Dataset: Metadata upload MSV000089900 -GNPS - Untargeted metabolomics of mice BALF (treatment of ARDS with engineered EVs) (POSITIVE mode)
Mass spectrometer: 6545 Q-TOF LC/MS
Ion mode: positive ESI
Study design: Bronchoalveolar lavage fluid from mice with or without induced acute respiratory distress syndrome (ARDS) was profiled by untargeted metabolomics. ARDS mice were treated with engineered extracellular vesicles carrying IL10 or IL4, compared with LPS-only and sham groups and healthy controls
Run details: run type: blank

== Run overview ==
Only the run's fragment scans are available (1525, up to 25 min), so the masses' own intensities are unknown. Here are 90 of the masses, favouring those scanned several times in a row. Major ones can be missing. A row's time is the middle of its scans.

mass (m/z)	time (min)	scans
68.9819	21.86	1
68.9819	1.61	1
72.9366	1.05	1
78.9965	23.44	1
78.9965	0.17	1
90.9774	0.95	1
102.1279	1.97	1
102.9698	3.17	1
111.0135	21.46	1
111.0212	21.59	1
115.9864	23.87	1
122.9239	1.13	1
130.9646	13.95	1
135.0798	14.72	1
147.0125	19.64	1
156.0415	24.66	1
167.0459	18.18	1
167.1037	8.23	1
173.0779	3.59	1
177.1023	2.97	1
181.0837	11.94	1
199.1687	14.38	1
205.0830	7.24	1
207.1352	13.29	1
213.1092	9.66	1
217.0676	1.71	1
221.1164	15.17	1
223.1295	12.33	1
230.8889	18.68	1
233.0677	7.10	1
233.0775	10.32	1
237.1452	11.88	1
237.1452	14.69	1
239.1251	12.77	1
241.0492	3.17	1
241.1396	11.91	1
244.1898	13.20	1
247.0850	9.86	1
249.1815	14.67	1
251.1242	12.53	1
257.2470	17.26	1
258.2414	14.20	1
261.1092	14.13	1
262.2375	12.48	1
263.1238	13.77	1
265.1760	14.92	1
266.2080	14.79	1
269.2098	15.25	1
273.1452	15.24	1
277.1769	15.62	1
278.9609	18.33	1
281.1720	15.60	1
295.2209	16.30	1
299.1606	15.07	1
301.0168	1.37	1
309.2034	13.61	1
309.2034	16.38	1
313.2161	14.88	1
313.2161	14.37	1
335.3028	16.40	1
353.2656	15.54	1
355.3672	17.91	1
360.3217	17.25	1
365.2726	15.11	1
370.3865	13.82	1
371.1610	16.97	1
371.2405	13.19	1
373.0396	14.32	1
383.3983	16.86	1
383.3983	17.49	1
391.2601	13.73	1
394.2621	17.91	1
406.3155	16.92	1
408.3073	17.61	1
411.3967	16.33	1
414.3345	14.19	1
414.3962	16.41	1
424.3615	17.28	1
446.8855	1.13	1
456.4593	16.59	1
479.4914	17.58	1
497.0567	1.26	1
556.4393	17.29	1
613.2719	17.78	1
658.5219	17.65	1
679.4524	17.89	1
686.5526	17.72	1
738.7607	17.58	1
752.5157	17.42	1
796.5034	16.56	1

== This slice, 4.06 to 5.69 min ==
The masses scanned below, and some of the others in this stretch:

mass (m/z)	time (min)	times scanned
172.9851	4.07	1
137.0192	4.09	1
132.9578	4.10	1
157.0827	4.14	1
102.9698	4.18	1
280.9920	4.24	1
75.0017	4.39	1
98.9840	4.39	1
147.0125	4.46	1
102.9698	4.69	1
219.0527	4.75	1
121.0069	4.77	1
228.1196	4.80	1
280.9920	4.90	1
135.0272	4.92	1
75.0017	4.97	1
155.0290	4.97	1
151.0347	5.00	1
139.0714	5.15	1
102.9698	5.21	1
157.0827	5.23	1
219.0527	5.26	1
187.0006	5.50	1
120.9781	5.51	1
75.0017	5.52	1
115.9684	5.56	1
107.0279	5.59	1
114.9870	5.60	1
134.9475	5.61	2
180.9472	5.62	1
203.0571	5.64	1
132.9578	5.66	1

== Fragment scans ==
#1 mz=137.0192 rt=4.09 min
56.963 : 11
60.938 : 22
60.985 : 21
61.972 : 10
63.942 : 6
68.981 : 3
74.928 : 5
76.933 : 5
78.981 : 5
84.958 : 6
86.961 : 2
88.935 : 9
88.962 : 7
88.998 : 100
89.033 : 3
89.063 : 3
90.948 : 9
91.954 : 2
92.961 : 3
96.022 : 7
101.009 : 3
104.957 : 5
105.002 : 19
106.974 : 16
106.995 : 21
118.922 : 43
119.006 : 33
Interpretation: Likely inorganic or metal-containing ion. Confidence 0.80.

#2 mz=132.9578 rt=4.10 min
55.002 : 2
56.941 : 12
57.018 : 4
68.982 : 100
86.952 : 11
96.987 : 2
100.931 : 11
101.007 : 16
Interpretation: Likely inorganic or metal-containing ion. Confidence 0.80.

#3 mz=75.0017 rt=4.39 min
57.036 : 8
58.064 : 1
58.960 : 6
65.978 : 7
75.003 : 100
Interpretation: Likely inorganic or metal-containing ion. A better scan would help confirm this. Confidence 0.78.

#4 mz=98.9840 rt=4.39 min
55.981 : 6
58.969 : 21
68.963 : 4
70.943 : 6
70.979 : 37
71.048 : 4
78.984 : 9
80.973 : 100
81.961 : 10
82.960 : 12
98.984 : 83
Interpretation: Likely inorganic or metal-containing ion. Confidence 0.80.

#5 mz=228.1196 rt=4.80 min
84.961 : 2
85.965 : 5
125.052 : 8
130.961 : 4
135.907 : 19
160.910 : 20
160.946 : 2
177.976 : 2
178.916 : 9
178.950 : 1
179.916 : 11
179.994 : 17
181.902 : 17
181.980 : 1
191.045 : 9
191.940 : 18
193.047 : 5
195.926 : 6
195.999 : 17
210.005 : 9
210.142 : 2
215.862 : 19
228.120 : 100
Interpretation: The ion is C9H19NNaO4+. This ion alone may not settle the call. Much of the strong signal is not assigned to this ion.

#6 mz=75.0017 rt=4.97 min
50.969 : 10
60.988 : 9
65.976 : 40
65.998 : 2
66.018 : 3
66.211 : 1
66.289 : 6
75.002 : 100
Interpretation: Best ion formula, uncertain: CH3N2S+. This ion alone may not settle the call.

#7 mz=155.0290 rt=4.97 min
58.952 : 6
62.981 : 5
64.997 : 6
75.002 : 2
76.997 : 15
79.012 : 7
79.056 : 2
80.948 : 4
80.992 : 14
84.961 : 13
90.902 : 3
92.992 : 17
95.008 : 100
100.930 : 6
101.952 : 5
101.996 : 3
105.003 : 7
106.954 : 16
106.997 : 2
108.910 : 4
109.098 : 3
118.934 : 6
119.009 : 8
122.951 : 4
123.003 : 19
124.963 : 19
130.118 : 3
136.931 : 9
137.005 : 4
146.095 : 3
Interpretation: Precursor loses CH4O to 123.003, C2H4O2 to 95.008. No confident formula. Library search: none.

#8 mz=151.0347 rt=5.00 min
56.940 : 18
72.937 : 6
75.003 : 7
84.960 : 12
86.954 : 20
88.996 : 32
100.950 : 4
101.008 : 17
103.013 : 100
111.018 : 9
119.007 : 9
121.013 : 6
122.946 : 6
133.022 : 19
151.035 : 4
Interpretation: Candidate ion formulas, none certain: C3H7N2O5+ 0.51. Top candidate: [M+H]+ of C3H6N2O5. Under C3H7N2O5+: assigned ions: 119.007 C2H3N2O4+, 103.013 C2H3N2O3+. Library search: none.

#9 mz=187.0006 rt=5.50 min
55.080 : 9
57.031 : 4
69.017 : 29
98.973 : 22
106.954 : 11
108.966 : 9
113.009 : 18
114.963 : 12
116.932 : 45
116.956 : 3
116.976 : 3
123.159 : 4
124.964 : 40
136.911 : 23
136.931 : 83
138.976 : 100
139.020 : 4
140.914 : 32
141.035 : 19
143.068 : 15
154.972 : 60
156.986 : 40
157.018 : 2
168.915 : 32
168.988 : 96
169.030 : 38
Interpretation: Best ion formula, uncertain: C3H8O7P+. Much of the strong signal is not assigned to this ion.

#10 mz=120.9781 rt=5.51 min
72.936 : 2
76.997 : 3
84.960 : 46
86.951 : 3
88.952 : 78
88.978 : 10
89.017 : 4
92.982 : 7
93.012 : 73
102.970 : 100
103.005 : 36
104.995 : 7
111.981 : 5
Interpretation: Likely inorganic or metal-containing ion. A better scan would help confirm this. Confidence 0.74.

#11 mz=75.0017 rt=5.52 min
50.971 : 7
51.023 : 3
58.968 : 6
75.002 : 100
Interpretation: Best ion formula, uncertain: CH3N2S+. This ion alone may not settle the call.

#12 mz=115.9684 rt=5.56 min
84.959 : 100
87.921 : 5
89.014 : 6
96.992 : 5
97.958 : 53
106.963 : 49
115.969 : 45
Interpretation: Likely inorganic or metal-containing ion. Confidence 0.80.

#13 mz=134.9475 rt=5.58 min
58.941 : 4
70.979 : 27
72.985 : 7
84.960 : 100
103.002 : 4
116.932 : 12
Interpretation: Likely inorganic or metal-containing ion. Confidence 0.80.

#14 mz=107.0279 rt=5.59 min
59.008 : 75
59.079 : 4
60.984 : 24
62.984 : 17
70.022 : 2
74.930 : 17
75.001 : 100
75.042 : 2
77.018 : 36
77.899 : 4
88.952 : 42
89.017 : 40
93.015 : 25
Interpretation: Precursor loses H2O to 89.017, CH2O to 77.018, CH4O to 75.001. No confident formula. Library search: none.

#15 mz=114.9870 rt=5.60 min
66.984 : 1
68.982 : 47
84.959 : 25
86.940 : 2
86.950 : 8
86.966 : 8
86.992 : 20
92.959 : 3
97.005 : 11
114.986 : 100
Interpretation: Likely inorganic or metal-containing ion. A better scan would help confirm this. Confidence 0.62.

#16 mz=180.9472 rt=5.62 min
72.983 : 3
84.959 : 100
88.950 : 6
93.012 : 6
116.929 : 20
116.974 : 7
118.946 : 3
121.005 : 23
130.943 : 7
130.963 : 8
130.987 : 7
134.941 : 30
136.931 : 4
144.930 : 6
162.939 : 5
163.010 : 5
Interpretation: Likely inorganic or metal-containing ion. Confidence 0.80.

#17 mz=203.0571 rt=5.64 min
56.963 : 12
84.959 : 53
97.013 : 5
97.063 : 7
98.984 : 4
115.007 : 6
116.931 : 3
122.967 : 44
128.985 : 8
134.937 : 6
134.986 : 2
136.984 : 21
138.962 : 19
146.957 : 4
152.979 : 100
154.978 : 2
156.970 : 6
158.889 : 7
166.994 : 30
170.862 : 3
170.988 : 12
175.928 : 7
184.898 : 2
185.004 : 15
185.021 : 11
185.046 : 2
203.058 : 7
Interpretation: Best ion formula, uncertain: C8H11O6+. A better scan would help confirm this. Much of the strong signal is not assigned to this ion.

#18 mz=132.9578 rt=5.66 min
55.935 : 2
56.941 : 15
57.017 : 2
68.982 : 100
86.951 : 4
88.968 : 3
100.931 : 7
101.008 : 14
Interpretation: Likely inorganic or metal-containing ion. Confidence 0.80.

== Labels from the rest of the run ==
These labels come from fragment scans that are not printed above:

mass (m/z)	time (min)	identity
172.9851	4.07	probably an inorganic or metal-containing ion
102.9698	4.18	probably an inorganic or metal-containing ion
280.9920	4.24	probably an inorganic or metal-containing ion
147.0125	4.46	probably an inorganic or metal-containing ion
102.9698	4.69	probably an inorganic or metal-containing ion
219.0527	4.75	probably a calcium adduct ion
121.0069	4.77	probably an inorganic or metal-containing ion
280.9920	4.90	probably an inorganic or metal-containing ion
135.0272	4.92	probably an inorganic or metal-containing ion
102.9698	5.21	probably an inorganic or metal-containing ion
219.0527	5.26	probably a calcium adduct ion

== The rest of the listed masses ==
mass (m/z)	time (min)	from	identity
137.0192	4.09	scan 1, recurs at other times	probably an inorganic or metal-containing ion (perhaps background, or a peak's tail)
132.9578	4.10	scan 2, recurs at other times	probably an inorganic or metal-containing ion (perhaps background, or a peak's tail)
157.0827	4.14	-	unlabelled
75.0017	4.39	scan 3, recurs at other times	probably an inorganic or metal-containing ion (perhaps background, or a peak's tail)
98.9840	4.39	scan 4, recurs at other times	probably an inorganic or metal-containing ion (perhaps background, or a peak's tail)
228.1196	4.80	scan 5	probably C9H19NNaO4+ (the spectrum may be mixed)
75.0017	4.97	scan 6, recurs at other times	tentatively CH3N2S+ (perhaps background, or a peak's tail)
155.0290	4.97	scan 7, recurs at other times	unlabelled (perhaps background, or a peak's tail)
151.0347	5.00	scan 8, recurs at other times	unlabelled (perhaps background, or a peak's tail)
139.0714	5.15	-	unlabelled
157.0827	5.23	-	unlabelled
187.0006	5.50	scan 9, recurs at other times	tentatively C3H8O7P+ (the spectrum may be mixed) (perhaps background, or a peak's tail)
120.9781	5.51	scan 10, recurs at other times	probably an inorganic or metal-containing ion (perhaps background, or a peak's tail)
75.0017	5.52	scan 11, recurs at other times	tentatively CH3N2S+ (perhaps background, or a peak's tail)
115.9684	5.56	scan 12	probably an inorganic or metal-containing ion
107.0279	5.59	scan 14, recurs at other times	unlabelled (perhaps background, or a peak's tail)
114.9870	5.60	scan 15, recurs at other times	probably an inorganic or metal-containing ion (perhaps background, or a peak's tail)
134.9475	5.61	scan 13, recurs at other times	probably an inorganic or metal-containing ion (perhaps background, or a peak's tail)
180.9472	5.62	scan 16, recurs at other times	probably an inorganic or metal-containing ion (perhaps background, or a peak's tail)
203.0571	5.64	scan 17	tentatively C8H11O6+ (the spectrum may be mixed)
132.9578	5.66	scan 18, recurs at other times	probably an inorganic or metal-containing ion (perhaps background, or a peak's tail)